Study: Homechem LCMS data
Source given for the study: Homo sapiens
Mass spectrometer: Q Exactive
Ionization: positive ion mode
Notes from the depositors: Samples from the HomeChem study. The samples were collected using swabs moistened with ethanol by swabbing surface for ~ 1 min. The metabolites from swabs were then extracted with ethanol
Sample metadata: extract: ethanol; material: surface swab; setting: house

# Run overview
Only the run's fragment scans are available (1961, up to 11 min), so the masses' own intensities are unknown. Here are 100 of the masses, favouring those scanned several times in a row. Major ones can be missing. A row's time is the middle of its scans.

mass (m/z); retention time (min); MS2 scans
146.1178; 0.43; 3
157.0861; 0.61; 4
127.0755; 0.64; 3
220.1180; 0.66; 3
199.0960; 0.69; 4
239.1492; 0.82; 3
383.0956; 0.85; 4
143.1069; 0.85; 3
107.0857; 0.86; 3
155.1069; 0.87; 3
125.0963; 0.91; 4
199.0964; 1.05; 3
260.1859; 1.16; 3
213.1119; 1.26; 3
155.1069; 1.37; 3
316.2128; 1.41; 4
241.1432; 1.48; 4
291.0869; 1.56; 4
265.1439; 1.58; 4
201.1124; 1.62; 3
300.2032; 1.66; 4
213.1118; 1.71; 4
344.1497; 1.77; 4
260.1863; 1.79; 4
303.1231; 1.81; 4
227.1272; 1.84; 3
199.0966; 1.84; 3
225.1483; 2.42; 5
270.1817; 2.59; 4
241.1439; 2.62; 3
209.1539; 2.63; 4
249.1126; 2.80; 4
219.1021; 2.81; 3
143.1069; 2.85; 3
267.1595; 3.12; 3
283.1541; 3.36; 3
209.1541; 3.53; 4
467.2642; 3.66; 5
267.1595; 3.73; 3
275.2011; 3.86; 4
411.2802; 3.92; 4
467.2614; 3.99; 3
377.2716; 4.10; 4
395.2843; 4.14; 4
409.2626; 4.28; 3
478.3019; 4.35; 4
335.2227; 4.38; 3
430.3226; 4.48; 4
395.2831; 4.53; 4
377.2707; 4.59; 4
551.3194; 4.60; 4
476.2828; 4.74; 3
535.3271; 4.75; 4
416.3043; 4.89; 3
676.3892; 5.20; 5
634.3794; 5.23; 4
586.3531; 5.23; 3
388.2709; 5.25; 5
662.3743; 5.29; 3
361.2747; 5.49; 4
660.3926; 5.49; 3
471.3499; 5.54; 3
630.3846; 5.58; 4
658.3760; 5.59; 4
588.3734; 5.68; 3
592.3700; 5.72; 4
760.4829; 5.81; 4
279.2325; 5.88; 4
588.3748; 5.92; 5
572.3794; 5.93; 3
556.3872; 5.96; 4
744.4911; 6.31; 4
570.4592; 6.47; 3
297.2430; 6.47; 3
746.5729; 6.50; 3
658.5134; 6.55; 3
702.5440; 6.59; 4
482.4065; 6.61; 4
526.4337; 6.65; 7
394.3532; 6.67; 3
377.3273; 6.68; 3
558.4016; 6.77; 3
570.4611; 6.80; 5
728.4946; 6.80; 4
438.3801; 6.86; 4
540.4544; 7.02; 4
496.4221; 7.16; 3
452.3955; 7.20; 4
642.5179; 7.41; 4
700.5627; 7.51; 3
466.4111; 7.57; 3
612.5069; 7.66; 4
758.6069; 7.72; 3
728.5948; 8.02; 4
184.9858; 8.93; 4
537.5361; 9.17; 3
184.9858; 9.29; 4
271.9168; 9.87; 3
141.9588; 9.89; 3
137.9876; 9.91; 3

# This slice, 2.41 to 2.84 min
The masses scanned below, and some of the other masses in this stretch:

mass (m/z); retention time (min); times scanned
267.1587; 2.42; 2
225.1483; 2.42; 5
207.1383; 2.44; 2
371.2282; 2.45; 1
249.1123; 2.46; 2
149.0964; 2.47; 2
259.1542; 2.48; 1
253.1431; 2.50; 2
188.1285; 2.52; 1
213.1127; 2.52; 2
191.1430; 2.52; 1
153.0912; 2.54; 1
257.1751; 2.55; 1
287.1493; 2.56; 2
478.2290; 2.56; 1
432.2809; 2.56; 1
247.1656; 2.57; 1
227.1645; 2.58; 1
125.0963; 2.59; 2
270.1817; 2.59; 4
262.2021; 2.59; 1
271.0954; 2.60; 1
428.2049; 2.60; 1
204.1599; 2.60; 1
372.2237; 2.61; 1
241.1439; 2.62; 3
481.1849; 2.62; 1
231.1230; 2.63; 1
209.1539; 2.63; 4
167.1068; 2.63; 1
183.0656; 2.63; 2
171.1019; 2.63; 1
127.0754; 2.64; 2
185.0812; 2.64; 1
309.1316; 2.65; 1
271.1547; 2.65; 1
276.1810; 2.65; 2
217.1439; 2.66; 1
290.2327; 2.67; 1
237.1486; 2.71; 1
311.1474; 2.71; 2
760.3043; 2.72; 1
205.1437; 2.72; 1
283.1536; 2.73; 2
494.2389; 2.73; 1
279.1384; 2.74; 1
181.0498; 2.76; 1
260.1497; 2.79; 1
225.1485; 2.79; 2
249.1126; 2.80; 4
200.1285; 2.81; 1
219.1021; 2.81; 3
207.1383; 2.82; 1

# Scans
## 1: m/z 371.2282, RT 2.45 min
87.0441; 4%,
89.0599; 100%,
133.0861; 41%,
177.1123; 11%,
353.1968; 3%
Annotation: [M+H]+ of C16H34O9: Octaethylene glycol, OCCOCCOCCOCCOCCOCCOCCOCCO. Confidence 0.92. Class: Organooxygen compounds.
Fragment ions:
  177.1123 C8H17O4+ from *CCOCCOCCOCCO
  133.0861 C6H13O3+ from *CCOCCOCCO
  89.0599 C4H9O2+ from *CCOCCO
  87.0441 C4H7O2+
Possible structures for C16H34O9 [M+H]+ (probability):
  Octaethylene glycol, OCCOCCOCCOCCOCCOCCOCCOCCO 92%
  not listed 8%

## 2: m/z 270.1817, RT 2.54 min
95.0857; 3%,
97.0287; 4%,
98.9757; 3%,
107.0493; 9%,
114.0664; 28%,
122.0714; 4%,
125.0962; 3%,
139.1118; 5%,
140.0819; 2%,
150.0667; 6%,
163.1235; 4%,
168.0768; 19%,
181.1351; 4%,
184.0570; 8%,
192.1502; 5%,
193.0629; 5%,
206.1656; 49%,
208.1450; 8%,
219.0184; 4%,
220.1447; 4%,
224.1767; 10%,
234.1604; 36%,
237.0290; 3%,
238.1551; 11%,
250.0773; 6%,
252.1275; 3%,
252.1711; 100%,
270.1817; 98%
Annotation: C13H24N3O3+; most likely C13H23N3O3 as [M+H]+. No structure assigned. Confidence 0.94.
Fragment ions:
  270.1817 precursor
  252.1711 C13H22N3O2+ loss of H2O
  238.1551 C12H20N3O2+ loss of CH4O
  234.1604 C13H20N3O+ loss of 2 H2O
  224.1767 C12H22N3O+ loss of CH2O2
  208.1450 C11H18N3O+ loss of C2H6O2
  206.1656 C12H20N3+ loss of CH2O2 + H2O
  192.1502 C11H18N3+ loss of C2H6O3
  168.0768 C7H10N3O2+ loss of C6H14O
  139.1118 C9H15O+ loss of C4H9N3O2
  114.0664 C4H8N3O+ loss of C9H16O2
  107.0493 C7H7O+ loss of C6H17N3O2
  97.0287 C5H5O2+ loss of C8H19N3O

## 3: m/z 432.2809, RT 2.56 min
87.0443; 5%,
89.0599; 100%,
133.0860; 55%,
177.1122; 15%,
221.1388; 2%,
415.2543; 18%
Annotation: [M+NH4]+ of C18H38O10, probably Nonaethylene glycol, OCCOCCOCCOCCOCCOCCOCCOCCOCCO. Confidence 0.88. Class: Organooxygen compounds.
Fragment ions:
  415.2543 C18H39O10+ loss of NH3
  177.1122 C8H17O4+ from *CCOCCOCCOCCO
  133.0860 C6H13O3+ from *CCOCCOCCO
  89.0599 C4H9O2+ from *CCOCCO
  87.0443 C4H7O2+
Possible structures for C18H38O10 [M+NH4]+ (probability):
  Nonaethylene glycol, OCCOCCOCCOCCOCCOCCOCCOCCOCCO 88%
  not listed 12%

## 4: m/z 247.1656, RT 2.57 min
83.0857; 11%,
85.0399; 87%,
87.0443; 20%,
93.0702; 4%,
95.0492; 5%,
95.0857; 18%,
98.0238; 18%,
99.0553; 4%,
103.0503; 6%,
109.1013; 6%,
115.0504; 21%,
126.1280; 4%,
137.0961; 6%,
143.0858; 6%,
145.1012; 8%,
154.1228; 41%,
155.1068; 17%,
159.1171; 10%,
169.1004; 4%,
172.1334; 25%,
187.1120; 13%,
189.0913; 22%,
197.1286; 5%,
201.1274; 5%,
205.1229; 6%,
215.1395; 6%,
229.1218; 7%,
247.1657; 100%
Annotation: Candidate ion formulas, none certain: C11H23N2O4+ 0.33. Losses from the precursor: C2H5NO2 to 172.1334. Fragments with one fitting formula: 172.1334 C9H18NO2+, 155.1068 C9H15O2+, 154.1228 C9H16NO+, 137.0961 C9H13O+, 126.1280 C8H16N+, 115.0504 C4H7N2O2+, 109.1013 C8H13+, 103.0503 C3H7N2O2+, 99.0553 C4H7N2O+, 95.0857 C7H11+, 95.0492 C6H7O+, 87.0443 C4H7O2+, 85.0399 C3H5N2O+, 83.0857 C6H11+.

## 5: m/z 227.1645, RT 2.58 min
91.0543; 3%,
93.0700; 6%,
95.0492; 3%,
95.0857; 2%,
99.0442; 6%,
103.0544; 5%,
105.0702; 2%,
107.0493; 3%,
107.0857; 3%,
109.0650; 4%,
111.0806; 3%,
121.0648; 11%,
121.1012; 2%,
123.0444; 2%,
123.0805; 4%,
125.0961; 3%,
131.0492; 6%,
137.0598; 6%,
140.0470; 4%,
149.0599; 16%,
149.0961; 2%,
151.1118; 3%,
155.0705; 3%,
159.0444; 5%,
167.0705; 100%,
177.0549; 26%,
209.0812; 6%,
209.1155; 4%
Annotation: The ion is C13H23O3+. This scan alone may not settle the call. Some main peaks are unassigned, so the spectrum may be mixed.

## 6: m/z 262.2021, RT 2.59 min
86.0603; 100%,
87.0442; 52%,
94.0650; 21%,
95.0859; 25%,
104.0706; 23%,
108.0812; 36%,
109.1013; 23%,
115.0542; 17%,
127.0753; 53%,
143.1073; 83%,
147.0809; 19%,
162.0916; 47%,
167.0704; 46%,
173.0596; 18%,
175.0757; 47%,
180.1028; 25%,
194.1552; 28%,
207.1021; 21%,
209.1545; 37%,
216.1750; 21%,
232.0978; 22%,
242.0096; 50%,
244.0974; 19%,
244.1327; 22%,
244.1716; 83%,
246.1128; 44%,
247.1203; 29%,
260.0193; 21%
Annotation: Best ion formula, uncertain: C13H28NO4+.

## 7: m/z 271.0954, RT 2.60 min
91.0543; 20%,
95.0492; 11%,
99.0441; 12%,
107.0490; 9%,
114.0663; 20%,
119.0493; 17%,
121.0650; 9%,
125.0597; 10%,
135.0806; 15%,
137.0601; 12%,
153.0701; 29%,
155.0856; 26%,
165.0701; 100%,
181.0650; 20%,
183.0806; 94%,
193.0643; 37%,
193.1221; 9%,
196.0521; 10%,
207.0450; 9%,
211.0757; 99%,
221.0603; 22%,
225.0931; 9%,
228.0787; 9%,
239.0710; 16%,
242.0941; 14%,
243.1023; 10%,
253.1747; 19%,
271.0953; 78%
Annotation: Fragments with one fitting formula: 155.0856 C12H11+, 125.0597 C7H9O2+, 121.0650 C8H9O+, 114.0663 C4H8N3O+, 99.0441 C5H7O2+, 95.0492 C6H7O+, 91.0543 C7H7+.

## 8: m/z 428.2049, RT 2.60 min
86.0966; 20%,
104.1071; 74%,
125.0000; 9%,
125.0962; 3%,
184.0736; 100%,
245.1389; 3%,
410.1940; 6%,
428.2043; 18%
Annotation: Likely the lipid LPC 9:1;O2 (C17H34NO9P, [M+H]+). Confidence 0.78.
Fragment ions:
  428.2043 precursor
  410.1940 C17H33NO8P+ loss of H2O
  184.0736 C5H15NO4P+
  125.0000 C2H6O4P+
  104.1071 C5H14NO+
  86.0966 C5H12N+

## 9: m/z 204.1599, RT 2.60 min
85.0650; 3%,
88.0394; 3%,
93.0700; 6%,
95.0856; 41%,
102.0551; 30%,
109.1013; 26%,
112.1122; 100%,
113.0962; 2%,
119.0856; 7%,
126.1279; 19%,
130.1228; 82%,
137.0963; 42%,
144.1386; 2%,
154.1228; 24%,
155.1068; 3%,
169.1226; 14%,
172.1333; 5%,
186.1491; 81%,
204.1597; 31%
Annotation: The ion is C10H22NO3+. Confidence 1.00.
Fragment ions:
  204.1597 precursor
  186.1491 C10H20NO2+ loss of H2O
  172.1333 C9H18NO2+ loss of CH4O
  169.1226 C10H17O2+ loss of H2O + NH3
  154.1228 C9H16NO+
  137.0963 C9H13O+
  130.1228 C7H16NO+ loss of C3H6O2
  126.1279 C8H16N+ loss of C2H6O3
  119.0856 C9H11+
  112.1122 C7H14N+ loss of C3H8O3
  109.1013 C8H13+
  102.0551 C4H8NO2+ loss of C6H14O
  95.0856 C7H11+
  93.0700 C7H9+

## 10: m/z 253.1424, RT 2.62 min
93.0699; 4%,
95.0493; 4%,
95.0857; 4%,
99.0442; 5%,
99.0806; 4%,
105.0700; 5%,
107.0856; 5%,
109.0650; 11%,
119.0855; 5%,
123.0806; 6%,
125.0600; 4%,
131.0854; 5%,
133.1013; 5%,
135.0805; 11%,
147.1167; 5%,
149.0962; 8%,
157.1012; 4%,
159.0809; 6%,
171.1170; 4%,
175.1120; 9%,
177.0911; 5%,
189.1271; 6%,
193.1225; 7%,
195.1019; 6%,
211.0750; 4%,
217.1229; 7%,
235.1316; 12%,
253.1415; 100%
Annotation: Best ion formula, uncertain: C12H22NaO4+. This spectrum alone may not be enough to confirm it. Confidence 0.65.
Fragment ions:
  253.1415 precursor
  235.1316 C12H20NaO3+ loss of H2O
  193.1225 C12H17O2+
  175.1120 C12H15O+
  157.1012 C12H13+
  149.0962 C10H13O+
  147.1167 C11H15+
  133.1013 C10H13+
  131.0854 C10H11+
  125.0600 C7H9O2+
  119.0855 C9H11+
  109.0650 C7H9O+
  107.0856 C8H11+
  105.0700 C8H9+
  99.0806 C6H11O+ loss of C6H11NaO3
  99.0442 C5H7O2+ loss of C7H15NaO2
  95.0857 C7H11+ loss of C5H11NaO4
  95.0493 C6H7O+
  93.0699 C7H9+

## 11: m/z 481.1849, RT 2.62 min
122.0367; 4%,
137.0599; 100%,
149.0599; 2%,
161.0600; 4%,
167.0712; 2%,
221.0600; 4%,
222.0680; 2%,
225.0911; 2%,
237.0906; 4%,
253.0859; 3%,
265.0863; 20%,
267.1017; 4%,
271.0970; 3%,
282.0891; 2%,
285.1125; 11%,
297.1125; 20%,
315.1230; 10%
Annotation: Best ion formula, uncertain: C27H29O8+. Confidence 0.86.
Fragment ions:
  315.1230 C18H19O5+ loss of C9H10O3
  297.1125 C18H17O4+ loss of C9H12O4
  285.1125 C17H17O4+ loss of C10H12O4
  265.0863 C17H13O3+
  161.0600 C10H9O2+
  137.0599 C8H9O2+

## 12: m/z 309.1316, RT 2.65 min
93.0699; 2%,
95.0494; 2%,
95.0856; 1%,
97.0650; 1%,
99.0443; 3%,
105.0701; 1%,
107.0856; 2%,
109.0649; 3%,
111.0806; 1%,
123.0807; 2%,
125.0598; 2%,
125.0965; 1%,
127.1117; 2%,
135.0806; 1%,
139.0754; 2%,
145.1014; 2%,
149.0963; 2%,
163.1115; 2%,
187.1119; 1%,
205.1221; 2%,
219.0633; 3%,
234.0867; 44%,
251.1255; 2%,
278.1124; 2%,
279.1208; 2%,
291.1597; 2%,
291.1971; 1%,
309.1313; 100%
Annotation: [M+Na]+ of C14H22O6; best candidate, uncertain: COc1cc(CCCO)cc(OC)c1OC(CO)CO. Confidence 0.52. Class: Benzene and substituted derivatives.
Fragment ions:
  309.1313 precursor
  279.1208 C13H20NaO5+ loss of CH2O
  234.0867 C11H15NaO4+•
  219.0633 C10H12NaO4+ loss of C4H10O2
  205.1221 C13H17O2+
  163.1115 C11H15O+ loss of C3H7NaO5
  139.0754 C8H11O2+ loss of C6H11NaO4
  125.0598 C7H9O2+ loss of C7H13NaO4
  109.0649 C7H9O+
  107.0856 C8H11+
  99.0443 C5H7O2+
  95.0494 C6H7O+
Possible structures for C14H22O6 [M+Na]+ (probability):
  COc1cc(CCCO)cc(OC)c1OC(CO)CO 52%
  not listed 48%

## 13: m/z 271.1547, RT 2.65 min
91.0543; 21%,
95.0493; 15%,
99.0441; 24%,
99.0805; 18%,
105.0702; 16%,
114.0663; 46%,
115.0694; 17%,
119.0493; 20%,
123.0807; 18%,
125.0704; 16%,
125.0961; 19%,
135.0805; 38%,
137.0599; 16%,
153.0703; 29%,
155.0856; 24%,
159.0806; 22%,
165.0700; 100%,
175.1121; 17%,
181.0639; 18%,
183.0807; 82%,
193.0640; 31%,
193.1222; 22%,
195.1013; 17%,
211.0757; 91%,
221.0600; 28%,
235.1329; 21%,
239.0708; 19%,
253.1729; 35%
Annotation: The ion is C14H23O5+. This scan alone may not settle the call. Confidence 0.98.
Fragment ions:
  235.1329 C14H19O3+ loss of 2 H2O
  195.1013 C11H15O3+ loss of C3H8O2
  193.1222 C12H17O2+ loss of C2H6O3
  183.0807 C13H11O+
  175.1121 C12H15O+
  159.0806 C11H11O+
  155.0856 C12H11+
  153.0703 C12H9+
  137.0599 C8H9O2+ loss of C6H14O3
  119.0493 C8H7O+
  105.0702 C8H9+ loss of C6H14O5
  99.0805 C6H11O+ loss of C8H12O4
  99.0441 C5H7O2+ loss of C9H16O3
  95.0493 C6H7O+ loss of C8H16O4
  91.0543 C7H7+ loss of C7H16O5

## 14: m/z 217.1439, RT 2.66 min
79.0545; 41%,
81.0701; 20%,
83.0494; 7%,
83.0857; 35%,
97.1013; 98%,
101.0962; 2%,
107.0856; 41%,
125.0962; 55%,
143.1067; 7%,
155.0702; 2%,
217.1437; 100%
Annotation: Tentatively the lipid MG 8:0;O (C11H22O5, [M+H-H2O]+). Confidence 0.70.
Fragment ions:
  217.1437 precursor
  143.1067 C8H15O2+ loss of C3H6O2
  107.0856 C8H11+
  97.1013 C7H13+ loss of C4H8O4
  83.0857 C6H11+ loss of C5H10O4
  83.0494 C5H7O+ loss of C6H14O3
  81.0701 C6H9+ loss of C5H12O4
  79.0545 C6H7+

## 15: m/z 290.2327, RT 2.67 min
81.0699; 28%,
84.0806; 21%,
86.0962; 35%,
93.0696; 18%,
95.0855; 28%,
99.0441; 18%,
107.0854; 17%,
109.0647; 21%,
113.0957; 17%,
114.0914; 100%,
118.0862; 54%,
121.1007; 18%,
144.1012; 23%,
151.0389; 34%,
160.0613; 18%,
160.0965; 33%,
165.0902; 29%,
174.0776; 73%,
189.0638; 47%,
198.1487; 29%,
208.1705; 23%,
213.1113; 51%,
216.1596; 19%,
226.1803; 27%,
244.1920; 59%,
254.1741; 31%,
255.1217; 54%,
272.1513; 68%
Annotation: Best ion formula, uncertain: C15H32NO4+. This scan alone may not settle the call. Confidence 0.73.
Fragment ions:
  244.1920 C13H26NO3+ loss of C2H6O
  226.1803 C13H24NO2+
  216.1596 C11H22NO3+ loss of C4H10O
  208.1705 C13H22NO+
  160.0965 C7H14NO3+ loss of C8H18O
  113.0957 C7H13O+ loss of C8H19NO3
  109.0647 C7H9O+
  107.0854 C8H11+
  99.0441 C5H7O2+
  95.0855 C7H11+
  93.0696 C7H9+
  81.0699 C6H9+

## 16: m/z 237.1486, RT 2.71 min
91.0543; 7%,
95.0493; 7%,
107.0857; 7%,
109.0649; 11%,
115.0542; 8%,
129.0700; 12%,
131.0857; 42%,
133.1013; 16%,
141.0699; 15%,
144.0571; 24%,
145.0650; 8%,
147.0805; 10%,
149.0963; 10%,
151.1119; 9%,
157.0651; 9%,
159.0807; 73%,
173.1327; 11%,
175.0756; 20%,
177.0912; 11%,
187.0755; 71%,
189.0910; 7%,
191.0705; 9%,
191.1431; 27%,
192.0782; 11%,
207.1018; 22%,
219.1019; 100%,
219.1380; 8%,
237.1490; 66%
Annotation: The ion is C14H21O3+. Confidence 0.94.
Fragment ions:
  237.1490 precursor
  219.1380 C14H19O2+ loss of H2O
  207.1018 C12H15O3+ loss of C2H6
  191.1431 C13H19O+ loss of CH2O2
  189.0910 C12H13O2+
  177.0912 C11H13O2+ loss of C3H8O
  175.0756 C11H11O2+
  173.1327 C13H17+ loss of CH2O2 + H2O
  159.0807 C11H11O+
  157.0651 C11H9O+
  151.1119 C10H15O+ loss of C4H6O2
  149.0963 C10H13O+ loss of C4H8O2
  147.0805 C10H11O+ loss of C4H10O2
  141.0699 C11H9+
  133.1013 C10H13+ loss of C4H8O3
  131.0857 C10H11+ loss of C4H10O3
  129.0700 C10H9+
  115.0542 C9H7+
  109.0649 C7H9O+ loss of C7H12O2
  107.0857 C8H11+ loss of C6H10O3
  95.0493 C6H7O+ loss of C8H14O2
  91.0543 C7H7+ loss of C7H14O3

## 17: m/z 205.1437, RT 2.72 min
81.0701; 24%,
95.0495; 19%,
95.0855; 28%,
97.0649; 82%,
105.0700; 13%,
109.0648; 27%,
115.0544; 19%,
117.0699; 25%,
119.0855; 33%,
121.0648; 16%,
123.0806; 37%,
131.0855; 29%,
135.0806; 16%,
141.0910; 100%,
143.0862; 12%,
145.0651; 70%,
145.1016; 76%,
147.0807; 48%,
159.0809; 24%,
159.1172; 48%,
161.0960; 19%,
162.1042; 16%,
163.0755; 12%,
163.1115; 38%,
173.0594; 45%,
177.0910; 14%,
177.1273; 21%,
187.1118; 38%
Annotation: C10H21O4+; most likely C10H20O4 as [M+H]+. No structure assigned.

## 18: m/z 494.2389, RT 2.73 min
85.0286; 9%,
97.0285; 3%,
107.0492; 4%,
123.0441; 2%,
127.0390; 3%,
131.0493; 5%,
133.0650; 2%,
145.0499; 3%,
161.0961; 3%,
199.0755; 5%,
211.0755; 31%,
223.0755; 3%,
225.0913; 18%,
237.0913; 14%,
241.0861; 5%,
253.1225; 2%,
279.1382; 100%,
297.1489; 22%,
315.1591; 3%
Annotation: C25H36NO9+; most likely C25H32O9 as [M+NH4]+. No structure assigned. Some main peaks are unassigned, so the spectrum may be mixed.

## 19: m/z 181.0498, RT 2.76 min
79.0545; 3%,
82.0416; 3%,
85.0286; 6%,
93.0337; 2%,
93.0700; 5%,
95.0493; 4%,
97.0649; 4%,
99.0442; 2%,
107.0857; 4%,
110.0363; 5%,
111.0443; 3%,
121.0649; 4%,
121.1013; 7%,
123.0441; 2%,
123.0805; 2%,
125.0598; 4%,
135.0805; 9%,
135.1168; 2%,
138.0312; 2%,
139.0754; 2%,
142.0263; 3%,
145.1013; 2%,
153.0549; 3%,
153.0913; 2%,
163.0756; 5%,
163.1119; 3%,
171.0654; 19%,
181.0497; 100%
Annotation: The ion is C9H9O4+.

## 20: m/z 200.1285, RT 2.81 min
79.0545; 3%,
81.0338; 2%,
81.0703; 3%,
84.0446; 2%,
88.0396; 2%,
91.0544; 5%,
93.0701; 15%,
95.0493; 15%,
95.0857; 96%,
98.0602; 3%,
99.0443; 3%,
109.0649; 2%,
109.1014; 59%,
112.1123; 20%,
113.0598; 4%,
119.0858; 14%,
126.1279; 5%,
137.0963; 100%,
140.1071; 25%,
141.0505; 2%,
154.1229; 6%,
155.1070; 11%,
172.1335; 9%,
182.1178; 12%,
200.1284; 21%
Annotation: The ion is C10H18NO3+. Confidence 1.00.
Fragment ions:
  200.1284 precursor
  182.1178 C10H16NO2+ loss of H2O
  172.1335 C9H18NO2+ loss of CO
  155.1070 C9H15O2+ loss of CH3NO
  154.1229 C9H16NO+ loss of CH2O2
  140.1071 C8H14NO+ loss of C2H4O2
  137.0963 C9H13O+ loss of CH5NO2
  126.1279 C8H16N+ loss of C2H2O3
  119.0858 C9H11+
  112.1123 C7H14N+ loss of C3H4O3
  109.1014 C8H13+ loss of C2H5NO3
  95.0857 C7H11+ loss of C3H7NO3
  95.0493 C6H7O+ loss of C4H11NO2
  93.0701 C7H9+ loss of C3H9NO3
  91.0544 C7H7+

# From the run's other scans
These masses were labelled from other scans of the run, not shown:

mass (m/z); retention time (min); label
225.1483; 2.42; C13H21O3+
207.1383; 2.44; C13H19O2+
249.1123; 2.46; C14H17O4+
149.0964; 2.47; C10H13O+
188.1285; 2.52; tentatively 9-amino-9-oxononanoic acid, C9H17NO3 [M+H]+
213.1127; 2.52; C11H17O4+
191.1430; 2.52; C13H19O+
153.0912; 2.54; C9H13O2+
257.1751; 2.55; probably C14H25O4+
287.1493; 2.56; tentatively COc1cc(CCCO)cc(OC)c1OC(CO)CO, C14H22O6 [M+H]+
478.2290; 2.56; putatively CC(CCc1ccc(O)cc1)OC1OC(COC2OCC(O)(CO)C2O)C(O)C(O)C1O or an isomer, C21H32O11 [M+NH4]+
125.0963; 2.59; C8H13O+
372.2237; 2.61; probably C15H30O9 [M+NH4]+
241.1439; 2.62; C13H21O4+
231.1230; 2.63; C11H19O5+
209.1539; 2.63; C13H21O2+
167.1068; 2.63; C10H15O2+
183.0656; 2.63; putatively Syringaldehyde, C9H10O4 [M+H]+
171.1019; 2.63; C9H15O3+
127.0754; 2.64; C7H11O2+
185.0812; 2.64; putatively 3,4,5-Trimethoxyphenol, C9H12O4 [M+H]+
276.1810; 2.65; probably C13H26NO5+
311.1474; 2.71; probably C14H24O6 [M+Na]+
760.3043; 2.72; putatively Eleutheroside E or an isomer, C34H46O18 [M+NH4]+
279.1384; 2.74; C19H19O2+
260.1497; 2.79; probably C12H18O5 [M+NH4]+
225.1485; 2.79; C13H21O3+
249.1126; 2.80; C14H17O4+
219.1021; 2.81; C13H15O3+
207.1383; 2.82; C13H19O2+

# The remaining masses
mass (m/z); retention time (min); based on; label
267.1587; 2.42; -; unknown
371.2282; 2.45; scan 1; Octaethylene glycol, C16H34O9 [M+H]+, usually a lab contaminant
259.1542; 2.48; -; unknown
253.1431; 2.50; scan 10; tentatively C12H22NaO4+
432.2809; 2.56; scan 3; likely Nonaethylene glycol, C18H38O10 [M+NH4]+, usually a lab contaminant
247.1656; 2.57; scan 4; unknown
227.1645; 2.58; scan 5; probably C13H23O3+ (the spectrum may be mixed)
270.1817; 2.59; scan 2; probably C13H23N3O3 [M+H]+
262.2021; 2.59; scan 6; tentatively C13H28NO4+
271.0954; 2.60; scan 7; unknown
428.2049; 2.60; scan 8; likely LPC 9:1;O2, C17H34NO9P [M+H]+
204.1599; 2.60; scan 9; C10H22NO3+
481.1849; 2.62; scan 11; tentatively C27H29O8+
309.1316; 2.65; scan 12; tentatively COc1cc(CCCO)cc(OC)c1OC(CO)CO, C14H22O6 [M+Na]+
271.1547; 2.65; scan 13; probably C14H23O5+
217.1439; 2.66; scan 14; tentatively MG 8:0;O, C11H22O5 [M+H-H2O]+
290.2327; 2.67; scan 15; tentatively C15H32NO4+
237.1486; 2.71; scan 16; C14H21O3+
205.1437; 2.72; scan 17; probably C10H20O4 [M+H]+
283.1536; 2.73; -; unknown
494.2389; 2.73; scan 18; probably C25H32O9 [M+NH4]+ (the spectrum may be mixed)
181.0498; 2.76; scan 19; probably C9H9O4+
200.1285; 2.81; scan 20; C10H18NO3+